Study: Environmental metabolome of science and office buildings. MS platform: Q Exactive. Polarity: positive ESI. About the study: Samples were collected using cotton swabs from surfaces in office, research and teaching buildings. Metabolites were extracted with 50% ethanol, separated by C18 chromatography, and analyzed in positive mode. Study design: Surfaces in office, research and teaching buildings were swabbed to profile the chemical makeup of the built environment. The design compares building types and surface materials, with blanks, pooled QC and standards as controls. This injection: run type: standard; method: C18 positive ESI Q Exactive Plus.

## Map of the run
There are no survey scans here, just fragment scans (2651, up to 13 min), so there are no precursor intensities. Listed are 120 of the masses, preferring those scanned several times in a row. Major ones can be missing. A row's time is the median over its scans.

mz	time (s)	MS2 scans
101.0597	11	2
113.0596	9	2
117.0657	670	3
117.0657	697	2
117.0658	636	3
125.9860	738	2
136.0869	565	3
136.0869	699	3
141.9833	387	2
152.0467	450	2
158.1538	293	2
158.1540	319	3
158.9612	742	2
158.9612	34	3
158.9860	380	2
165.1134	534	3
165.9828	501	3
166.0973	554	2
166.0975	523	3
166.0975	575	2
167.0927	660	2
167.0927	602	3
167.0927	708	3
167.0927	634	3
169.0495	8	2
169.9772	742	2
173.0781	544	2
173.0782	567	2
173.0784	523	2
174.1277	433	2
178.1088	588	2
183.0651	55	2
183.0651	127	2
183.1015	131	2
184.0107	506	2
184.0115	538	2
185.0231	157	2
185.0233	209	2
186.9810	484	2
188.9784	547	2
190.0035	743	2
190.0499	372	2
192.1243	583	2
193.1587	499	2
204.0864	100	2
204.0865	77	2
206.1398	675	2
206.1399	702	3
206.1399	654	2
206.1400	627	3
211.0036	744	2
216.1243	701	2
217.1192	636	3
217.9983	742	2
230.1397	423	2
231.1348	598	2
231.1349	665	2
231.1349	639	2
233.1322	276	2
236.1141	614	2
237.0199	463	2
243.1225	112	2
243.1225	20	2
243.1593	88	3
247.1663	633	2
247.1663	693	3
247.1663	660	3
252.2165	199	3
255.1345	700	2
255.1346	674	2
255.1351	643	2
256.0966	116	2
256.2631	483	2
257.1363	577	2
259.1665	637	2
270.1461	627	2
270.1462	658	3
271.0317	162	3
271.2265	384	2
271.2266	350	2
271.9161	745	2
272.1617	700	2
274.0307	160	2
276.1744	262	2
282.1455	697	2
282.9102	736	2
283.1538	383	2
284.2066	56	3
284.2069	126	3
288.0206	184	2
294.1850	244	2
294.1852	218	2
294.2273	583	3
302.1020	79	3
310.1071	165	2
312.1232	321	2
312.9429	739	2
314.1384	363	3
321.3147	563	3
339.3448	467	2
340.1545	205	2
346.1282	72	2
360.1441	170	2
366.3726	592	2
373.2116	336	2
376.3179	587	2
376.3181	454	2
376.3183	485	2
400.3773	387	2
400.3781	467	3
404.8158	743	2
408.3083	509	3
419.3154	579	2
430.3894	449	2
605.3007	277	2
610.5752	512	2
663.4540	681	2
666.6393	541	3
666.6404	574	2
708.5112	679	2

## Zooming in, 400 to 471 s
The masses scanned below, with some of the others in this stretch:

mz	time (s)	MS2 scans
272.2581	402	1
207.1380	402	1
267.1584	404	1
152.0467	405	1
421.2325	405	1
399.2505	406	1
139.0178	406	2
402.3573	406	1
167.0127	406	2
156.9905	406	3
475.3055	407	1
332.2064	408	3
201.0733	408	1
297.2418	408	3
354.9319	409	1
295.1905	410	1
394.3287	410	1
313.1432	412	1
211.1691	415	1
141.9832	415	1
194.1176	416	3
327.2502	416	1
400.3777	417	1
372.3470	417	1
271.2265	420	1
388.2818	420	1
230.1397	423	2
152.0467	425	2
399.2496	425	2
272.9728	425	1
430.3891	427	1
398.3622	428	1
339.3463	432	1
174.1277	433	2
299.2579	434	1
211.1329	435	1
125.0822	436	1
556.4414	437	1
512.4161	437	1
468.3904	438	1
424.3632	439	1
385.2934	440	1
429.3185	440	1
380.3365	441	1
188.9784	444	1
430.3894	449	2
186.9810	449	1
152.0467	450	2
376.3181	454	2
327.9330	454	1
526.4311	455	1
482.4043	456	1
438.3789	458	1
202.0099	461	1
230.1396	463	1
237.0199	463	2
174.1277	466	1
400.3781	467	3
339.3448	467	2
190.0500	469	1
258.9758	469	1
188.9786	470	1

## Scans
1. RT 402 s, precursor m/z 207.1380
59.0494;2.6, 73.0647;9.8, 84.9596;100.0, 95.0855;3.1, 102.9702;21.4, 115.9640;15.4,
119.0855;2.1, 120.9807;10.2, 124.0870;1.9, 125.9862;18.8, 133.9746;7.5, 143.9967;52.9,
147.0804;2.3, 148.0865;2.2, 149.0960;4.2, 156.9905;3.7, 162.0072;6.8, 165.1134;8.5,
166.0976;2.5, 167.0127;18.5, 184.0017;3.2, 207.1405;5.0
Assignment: Best ion formula, uncertain: C13H19O2+. May be an in-source fragment. Much of the strong signal is not assigned to this ion.

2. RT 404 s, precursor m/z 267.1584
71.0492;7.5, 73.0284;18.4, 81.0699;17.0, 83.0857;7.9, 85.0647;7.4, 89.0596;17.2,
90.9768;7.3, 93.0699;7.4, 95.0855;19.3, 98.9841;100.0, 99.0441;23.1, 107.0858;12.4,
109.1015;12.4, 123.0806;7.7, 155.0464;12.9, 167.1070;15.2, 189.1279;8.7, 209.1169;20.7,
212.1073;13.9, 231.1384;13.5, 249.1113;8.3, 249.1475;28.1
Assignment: Ion C15H23O4+, likely [M+H]+ of C15H22O4; structure open. Confidence 0.76.
Annotated peaks: 71.0492 = C4H7O+; 73.0284 = C3H5O2+; 81.0699 = C6H9+; 83.0857 = C6H11+; 85.0647 = C5H9O+; 93.0699 = C7H9+; 95.0855 = C7H11+; 99.0441 = C5H7O2+; 107.0858 = C8H11+; 109.1015 = C8H13+; 123.0806 = C8H11O+; 167.1070 = C10H15O2+; 189.1279 = C13H17O+ (C2H6O3 lost); 209.1169 = C12H17O3+ (C3H6O lost); 231.1384 = C15H19O2+ (2 H2O lost); 249.1475 = C15H21O3+ (H2O lost)

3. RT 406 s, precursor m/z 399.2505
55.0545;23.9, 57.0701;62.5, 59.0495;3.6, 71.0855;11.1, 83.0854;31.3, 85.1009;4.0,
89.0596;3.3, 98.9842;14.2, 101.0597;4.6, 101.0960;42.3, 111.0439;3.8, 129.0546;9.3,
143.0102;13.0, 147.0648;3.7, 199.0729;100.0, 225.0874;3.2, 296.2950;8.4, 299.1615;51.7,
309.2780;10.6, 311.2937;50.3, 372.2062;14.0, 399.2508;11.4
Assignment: [M+H]+ of C18H39O7P, probably Tri(butoxyethyl)phosphate, CCCCOCCOP(=O)(OCCOCCCC)OCCOCCCC. Confidence 0.78.
Possible structures for C18H39O7P [M+H]+ (probability): Tri(butoxyethyl)phosphate, CCCCOCCOP(=O)(OCCOCCCC)OCCOCCCC, p=78%; none of these, p=22%
Annotated peaks: 55.0545 = C4H7+; 57.0701 = C4H9+; 71.0855 = C5H11+; 83.0854 = C6H11+; 85.1009 = C6H13+; 98.9842 = H4O4P+; 101.0597 = C5H9O2+; 101.0960 = C6H13O+; 129.0546 = C6H9O3+; 143.0102 = C2H8O5P+; 199.0729 = C6H16O5P+; 299.1615 = C12H28O6P+; 399.2508 = C18H40O7P+ precursor

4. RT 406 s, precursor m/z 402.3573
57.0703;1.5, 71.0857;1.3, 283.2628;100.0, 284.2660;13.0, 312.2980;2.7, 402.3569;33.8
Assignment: Best ion formula, uncertain: C23H48NO4+. Confidence 0.76.
Annotated peaks: 283.2628 = C18H35O2+; 402.3569 = C23H48NO4+ precursor

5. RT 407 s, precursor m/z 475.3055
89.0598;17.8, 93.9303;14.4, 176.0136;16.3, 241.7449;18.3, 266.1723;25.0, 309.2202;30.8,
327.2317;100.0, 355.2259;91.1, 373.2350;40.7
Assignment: Best ion formula, uncertain: C28H43O6+. Confidence 0.53.
Possible structures for C28H42O6 [M+H]+ (probability): CC(C)CC(=O)OC1CC2(O)C3CCC4CC(O)CCC4(C)C3CCC2(C)C1C1=CC(=O)OC1, p=7%; CCCCCC(CCC1C(O)CC2Cc3c(cccc3OCC(=O)O)CC21)OC1CCCCO1, p=5%; none of these, p=88%
Annotated peaks: 309.2202 = C22H29O+; 327.2317 = C22H31O2+; 355.2259 = C23H31O3+

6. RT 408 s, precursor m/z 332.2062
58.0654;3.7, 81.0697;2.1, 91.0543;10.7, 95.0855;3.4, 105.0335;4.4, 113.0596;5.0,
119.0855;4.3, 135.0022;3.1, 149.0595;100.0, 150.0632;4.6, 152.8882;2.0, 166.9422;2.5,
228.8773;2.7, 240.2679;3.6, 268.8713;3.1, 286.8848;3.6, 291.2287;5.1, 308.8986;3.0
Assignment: Best ion formula, uncertain: C16H30NO6+. The call may need more than this one scan. Confidence 0.72.
Annotated peaks: 91.0543 = C7H7+; 105.0335 = C7H5O+; 113.0596 = C6H9O2+; 119.0855 = C9H11+; 149.0595 = C9H9O2+

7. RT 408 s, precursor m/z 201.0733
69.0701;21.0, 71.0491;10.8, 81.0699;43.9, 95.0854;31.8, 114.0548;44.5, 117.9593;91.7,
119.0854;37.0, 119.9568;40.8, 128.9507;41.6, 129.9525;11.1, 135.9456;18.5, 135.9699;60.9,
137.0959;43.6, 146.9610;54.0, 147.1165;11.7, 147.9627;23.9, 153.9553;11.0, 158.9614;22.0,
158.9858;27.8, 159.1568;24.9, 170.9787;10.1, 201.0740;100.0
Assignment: Small ions: 71.0491 C4H7O+, 69.0701 C5H9+.

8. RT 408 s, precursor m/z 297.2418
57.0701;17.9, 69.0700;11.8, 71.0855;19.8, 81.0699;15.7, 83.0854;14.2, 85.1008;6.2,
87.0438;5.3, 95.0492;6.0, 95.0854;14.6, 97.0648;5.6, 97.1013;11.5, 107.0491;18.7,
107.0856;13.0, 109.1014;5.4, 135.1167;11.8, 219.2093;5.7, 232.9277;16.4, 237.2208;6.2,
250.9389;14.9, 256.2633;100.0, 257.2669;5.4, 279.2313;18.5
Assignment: Ion formula C18H33O3+; adduct and structure open. Confidence 1.00.
Annotated peaks: 57.0701 = C4H9+; 69.0700 = C5H9+; 71.0855 = C5H11+; 81.0699 = C6H9+; 83.0854 = C6H11+; 85.1008 = C6H13+; 87.0438 = C4H7O2+; 95.0492 = C6H7O+; 95.0854 = C7H11+; 97.0648 = C6H9O+; 97.1013 = C7H13+; 107.0491 = C7H7O+; 107.0856 = C8H11+; 109.1014 = C8H13+; 135.1167 = C10H15+; 237.2208 = C16H29O+ (C2H4O2 lost); 279.2313 = C18H31O2+ (H2O lost)

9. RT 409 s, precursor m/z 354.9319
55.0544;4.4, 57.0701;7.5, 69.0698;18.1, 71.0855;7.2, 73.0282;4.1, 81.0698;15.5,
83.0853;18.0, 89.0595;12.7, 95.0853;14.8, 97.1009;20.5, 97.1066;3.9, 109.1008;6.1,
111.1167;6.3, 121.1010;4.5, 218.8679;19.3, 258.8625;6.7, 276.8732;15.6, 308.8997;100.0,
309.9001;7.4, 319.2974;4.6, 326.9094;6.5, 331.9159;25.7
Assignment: Reads as inorganic or metal-containing ion. Confidence 0.80.

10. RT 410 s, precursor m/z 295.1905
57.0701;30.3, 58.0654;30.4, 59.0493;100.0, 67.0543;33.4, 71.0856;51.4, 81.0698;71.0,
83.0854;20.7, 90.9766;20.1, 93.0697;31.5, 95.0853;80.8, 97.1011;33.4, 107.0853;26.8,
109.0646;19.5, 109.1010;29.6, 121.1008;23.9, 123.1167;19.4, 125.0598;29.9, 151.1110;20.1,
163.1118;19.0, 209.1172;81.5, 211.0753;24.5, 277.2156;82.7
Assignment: Ion C17H27O4+, likely [M+H]+ of C17H26O4; structure open. Confidence 0.86.
Annotated peaks: 57.0701 = C4H9+; 59.0493 = C3H7O+; 67.0543 = C5H7+; 71.0856 = C5H11+; 81.0698 = C6H9+; 83.0854 = C6H11+; 93.0697 = C7H9+; 95.0853 = C7H11+; 97.1011 = C7H13+; 107.0853 = C8H11+; 109.0646 = C7H9O+; 109.1010 = C8H13+; 121.1008 = C9H13+; 123.1167 = C9H15+; 125.0598 = C7H9O2+; 151.1110 = C10H15O+; 163.1118 = C11H15O+; 209.1172 = C12H17O3+ (C5H10O lost)

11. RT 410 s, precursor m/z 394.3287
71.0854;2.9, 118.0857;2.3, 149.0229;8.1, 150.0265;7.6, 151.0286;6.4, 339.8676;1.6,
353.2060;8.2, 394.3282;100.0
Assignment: Ion formula C22H45NNaO3+; adduct and structure open. Another ion of the same compound would help confirm this.

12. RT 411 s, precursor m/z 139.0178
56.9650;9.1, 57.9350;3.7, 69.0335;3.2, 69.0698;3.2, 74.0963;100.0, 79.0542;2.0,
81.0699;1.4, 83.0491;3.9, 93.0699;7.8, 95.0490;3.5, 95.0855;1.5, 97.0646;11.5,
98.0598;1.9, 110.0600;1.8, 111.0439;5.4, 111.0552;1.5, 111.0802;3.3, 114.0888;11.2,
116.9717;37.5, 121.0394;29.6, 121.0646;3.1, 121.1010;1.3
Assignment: Unassigned.

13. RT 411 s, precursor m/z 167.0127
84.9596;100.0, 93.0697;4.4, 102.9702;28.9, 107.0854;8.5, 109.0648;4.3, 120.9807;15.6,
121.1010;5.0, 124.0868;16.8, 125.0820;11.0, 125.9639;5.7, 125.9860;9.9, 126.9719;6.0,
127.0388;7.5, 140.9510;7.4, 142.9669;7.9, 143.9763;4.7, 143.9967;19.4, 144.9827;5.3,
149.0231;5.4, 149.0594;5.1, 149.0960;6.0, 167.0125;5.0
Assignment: Reads as inorganic or metal-containing ion. Confidence 0.80.

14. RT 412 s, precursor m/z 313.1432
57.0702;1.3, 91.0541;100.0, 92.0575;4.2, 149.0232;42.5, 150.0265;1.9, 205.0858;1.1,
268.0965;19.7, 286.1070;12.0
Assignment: [M+H]+ of C19H20O4; a weak lead is Benzyl butyl phthalate, CCCCOC(=O)c1ccccc1C(=O)OCc1ccccc1 or something close to it. Confidence 0.52. Class: Benzene and substituted derivatives.
Annotated peaks: 91.0541 = C7H7+; 149.0232 = C8H5O3+

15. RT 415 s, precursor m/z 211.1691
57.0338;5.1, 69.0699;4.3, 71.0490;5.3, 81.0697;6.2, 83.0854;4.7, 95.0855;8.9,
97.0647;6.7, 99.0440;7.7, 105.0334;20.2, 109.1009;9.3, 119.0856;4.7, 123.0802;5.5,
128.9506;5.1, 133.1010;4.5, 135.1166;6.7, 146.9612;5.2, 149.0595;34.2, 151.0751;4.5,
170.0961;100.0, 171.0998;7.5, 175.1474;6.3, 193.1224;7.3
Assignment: Ion C13H23O2+, likely [M+H]+ of C13H22O2; structure open. Much of the strong signal is not assigned to this ion.

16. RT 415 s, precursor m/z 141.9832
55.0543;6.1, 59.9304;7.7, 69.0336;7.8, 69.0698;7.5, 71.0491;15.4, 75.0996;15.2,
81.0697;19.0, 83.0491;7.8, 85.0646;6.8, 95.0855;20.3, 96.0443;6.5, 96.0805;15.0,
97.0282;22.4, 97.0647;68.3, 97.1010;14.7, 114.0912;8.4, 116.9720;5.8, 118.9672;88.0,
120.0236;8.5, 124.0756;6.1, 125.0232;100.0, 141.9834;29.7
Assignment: Likely chromium adduct ion: CrC2H6N2O2+. This scan alone may not settle the call. Confidence 0.80.

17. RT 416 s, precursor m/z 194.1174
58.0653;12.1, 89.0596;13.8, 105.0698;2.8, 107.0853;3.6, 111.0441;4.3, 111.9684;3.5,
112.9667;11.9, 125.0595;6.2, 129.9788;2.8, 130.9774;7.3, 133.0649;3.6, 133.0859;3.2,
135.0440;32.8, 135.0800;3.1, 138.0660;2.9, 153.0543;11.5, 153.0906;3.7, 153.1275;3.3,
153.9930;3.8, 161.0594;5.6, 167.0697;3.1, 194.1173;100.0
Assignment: Ion C11H16NO2+, likely [M+H]+ of C11H15NO2; structure open. Confidence 0.83.
Possible structures for C11H15NO2 [M+H]+ (probability): 3,4-Methylenedioxy-N-methylamphetamine (MDMA), CNC(C)Cc1ccc2c(c1)OCO2, p=5%; CNC(C)Cc1cccc(C(=O)O)c1 (in silico), p=5%; 1,3-Benzodioxolylbutanamine, CCC(N)Cc1ccc2c(c1)OCO2, p=4%; none of these, p=86%
Annotated peaks: 58.0653 = C3H8N+; 105.0698 = C8H9+ (C3H7NO2 lost); 107.0853 = C8H11+ (C3H5NO2 lost); 111.0441 = C6H7O2+ (C5H9N lost); 125.0595 = C7H9O2+ (C4H7N lost); 133.0649 = C9H9O+ (C2H7NO lost); 135.0440 = C8H7O2+ (C3H9N lost); 135.0800 = C9H11O+ (C2H5NO lost); 153.0906 = C9H13O2+ (C2H3N lost); 194.1173 = C11H16NO2+ precursor

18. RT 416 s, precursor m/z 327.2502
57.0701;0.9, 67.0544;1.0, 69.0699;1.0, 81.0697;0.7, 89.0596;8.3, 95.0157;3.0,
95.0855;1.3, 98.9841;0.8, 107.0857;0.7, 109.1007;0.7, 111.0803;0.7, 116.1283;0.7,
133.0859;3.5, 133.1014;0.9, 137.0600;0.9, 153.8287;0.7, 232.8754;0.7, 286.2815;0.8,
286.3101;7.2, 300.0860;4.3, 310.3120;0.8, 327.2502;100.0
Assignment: Best ion formula, uncertain: C17H36NaO4+. Confidence 0.61.
Annotated peaks: 57.0701 = C4H9+; 67.0544 = C5H7+; 69.0699 = C5H9+; 81.0697 = C6H9+; 95.0855 = C7H11+; 107.0857 = C8H11+; 109.1007 = C8H13+; 111.0803 = C7H11O+; 133.1014 = C10H13+; 327.2502 = C17H36NaO4+ precursor

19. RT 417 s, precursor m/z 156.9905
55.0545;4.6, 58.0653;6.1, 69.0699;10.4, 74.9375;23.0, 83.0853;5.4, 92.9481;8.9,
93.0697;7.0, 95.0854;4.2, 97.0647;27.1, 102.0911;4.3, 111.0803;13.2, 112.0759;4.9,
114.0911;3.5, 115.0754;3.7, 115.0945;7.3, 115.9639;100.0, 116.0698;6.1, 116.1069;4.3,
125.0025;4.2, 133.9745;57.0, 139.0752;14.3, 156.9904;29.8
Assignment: Reads as inorganic or metal-containing ion. This scan alone may not settle the call. Confidence 0.78.

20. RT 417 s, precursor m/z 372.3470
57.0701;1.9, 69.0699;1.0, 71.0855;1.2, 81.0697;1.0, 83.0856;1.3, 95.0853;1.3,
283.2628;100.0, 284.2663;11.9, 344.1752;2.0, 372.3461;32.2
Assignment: Likely 2-hexadecanoyloxyethyl-(2-hydroxyethyl)-dimethylazanium, CCCCCCCCCCCCCCCC(=O)OCC[N+](C)(C)CCO or a close isomer (C22H46NO3, [M]+). Confidence 0.82.
Annotated peaks: 283.2628 = C18H35O2+ (C4H11NO lost); 372.3461 = C22H46NO3+ precursor

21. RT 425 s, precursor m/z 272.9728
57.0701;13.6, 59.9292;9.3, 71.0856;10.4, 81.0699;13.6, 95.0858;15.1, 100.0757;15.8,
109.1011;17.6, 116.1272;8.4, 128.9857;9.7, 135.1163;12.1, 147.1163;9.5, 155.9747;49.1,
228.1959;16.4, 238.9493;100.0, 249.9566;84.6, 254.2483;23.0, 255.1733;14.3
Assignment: Small ions: 71.0856 C5H11+, 57.0701 C4H9+.

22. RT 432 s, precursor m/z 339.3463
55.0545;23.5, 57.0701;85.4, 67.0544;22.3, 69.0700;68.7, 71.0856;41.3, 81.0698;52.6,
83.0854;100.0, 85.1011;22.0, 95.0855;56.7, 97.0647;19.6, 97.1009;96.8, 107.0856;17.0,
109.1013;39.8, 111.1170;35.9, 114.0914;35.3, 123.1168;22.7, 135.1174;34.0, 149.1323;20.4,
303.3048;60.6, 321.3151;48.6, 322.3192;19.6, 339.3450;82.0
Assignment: Small ions: 123.1168 C9H15+, 114.0914 C6H12NO+, 111.1170 C8H15+, 109.1013 C8H13+, 107.0856 C8H11+, 97.1009 C7H13+, 97.0647 C6H9O+, 95.0855 C7H11+, 85.1011 C6H13+, 83.0854 C6H11+, 81.0698 C6H9+, 71.0856 C5H11+, 69.0700 C5H9+, 67.0544 C5H7+, 57.0701 C4H9+, 55.0545 C4H7+.

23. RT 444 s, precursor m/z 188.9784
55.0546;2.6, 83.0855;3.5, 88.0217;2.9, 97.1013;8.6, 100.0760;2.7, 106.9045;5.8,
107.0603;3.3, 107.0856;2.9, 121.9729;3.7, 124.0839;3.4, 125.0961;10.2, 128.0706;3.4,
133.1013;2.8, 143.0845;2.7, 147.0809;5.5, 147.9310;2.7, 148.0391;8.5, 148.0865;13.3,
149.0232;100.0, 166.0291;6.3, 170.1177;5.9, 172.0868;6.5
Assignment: Unassigned.

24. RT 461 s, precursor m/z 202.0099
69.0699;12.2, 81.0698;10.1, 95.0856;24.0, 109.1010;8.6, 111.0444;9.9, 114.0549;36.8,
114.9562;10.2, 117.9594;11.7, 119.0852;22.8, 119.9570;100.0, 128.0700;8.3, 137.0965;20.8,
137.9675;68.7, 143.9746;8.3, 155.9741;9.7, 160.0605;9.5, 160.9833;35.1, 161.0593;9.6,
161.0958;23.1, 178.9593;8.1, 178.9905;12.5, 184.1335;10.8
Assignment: Unassigned.

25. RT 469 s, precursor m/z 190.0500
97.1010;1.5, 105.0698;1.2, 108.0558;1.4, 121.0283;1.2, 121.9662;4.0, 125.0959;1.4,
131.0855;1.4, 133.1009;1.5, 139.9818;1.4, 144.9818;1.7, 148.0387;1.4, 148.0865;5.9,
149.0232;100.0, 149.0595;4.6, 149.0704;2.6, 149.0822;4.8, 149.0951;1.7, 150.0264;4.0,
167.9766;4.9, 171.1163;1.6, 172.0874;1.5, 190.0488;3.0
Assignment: Best ion formula, uncertain: C10H8NO3+. Another ion of the same compound would help confirm this. Confidence 0.77.
Annotated peaks: 149.0232 = C8H5O3+ (C2H3N lost); 190.0488 = C10H8NO3+ precursor

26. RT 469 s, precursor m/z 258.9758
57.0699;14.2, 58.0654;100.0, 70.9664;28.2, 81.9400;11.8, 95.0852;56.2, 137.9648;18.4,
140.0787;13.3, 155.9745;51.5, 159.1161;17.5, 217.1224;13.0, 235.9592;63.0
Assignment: Small ions: 58.0654 C3H8N+, 57.0699 C4H9+.

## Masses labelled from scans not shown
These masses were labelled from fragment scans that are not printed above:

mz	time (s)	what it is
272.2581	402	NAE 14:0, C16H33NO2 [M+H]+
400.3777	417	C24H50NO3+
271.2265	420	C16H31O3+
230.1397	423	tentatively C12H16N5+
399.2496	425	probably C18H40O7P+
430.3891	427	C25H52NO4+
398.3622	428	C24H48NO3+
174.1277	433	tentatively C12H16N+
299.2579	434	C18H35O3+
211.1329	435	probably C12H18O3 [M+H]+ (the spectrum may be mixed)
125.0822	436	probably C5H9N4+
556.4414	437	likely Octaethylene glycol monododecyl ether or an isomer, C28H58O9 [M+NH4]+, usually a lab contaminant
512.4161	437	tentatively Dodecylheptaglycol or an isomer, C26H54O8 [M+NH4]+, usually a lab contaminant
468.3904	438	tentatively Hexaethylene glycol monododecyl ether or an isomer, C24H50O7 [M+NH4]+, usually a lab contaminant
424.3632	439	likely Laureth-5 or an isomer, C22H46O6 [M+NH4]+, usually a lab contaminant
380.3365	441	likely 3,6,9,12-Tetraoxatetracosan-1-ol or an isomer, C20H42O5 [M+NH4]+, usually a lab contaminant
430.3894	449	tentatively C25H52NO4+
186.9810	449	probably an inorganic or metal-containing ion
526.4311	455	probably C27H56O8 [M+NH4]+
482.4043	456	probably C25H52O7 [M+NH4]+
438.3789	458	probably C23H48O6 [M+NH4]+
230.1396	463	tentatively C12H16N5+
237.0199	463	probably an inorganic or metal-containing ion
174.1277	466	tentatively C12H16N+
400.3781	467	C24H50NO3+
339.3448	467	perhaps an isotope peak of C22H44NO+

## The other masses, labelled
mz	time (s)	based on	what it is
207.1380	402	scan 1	tentatively C13H19O2+ (the spectrum may be mixed)
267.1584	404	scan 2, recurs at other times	probably C15H22O4 [M+H]+ (perhaps background, or a peak's tail)
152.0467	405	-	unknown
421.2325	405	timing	probably [M+Na]+ of the molecule that gives 399.2505 (likely Tri(butoxyethyl)phosphate), usually a lab contaminant
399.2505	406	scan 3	likely Tri(butoxyethyl)phosphate, C18H39O7P [M+H]+, usually a lab contaminant
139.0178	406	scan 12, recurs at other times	unknown (perhaps background, or a peak's tail)
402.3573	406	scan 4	tentatively C23H48NO4+
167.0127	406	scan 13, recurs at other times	probably an inorganic or metal-containing ion (perhaps background, or a peak's tail)
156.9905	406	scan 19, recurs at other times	probably an inorganic or metal-containing ion (perhaps background, or a peak's tail)
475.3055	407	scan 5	tentatively C28H43O6+
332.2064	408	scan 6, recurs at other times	tentatively C16H30NO6+ (perhaps background, or a peak's tail)
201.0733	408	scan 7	unknown
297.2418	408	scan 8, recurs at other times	C18H33O3+ (perhaps background, or a peak's tail)
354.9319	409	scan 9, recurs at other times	probably an inorganic or metal-containing ion (perhaps background, or a peak's tail)
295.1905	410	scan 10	probably C17H26O4 [M+H]+
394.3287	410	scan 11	probably C22H45NNaO3+
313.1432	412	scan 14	tentatively Benzyl butyl phthalate or an isomer, C19H20O4 [M+H]+, usually a lab contaminant
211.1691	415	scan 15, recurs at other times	probably C13H22O2 [M+H]+ (the spectrum may be mixed) (perhaps background, or a peak's tail)
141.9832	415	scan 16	probably a chromium adduct ion
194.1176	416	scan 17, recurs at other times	probably C11H15NO2 [M+H]+ (perhaps background, or a peak's tail)
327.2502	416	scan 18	tentatively C17H36NaO4+
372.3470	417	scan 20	likely 2-hexadecanoyloxyethyl-(2-hydroxyethyl)-dimethylazanium or an isomer, C22H46NO3 [M]+
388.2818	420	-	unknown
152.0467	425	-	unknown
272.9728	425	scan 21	unknown
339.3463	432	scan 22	unknown
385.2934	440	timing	probably [M+Na]+ of the molecule that gives 380.3365 (likely 3,6,9,12-Tetraoxatetracosan-1-ol or an isomer), usually a lab contaminant
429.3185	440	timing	probably [M+Na]+ of the molecule that gives 424.3632 (likely Laureth-5 or an isomer), usually a lab contaminant
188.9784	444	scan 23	unknown
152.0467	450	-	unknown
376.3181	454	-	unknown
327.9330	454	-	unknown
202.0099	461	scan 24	unknown
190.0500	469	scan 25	tentatively C10H8NO3+
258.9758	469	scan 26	unknown
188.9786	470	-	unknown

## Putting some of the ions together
- At 406 s, 2 masses probably come from one molecule, likely Tri(butoxyethyl)phosphate (C18H39O7P), usually a lab contaminant: 399.2505 [M+H]+ and 421.2325 [M+Na]+.
- At 439 s, 2 masses probably come from one molecule, likely Laureth-5 or an isomer (C22H46O6), usually a lab contaminant: 424.3632 [M+NH4]+ and 429.3185 [M+Na]+.
- At 441 s, 2 masses probably come from one molecule, likely 3,6,9,12-Tetraoxatetracosan-1-ol or an isomer (C20H42O5), usually a lab contaminant: 380.3365 [M+NH4]+ and 385.2934 [M+Na]+.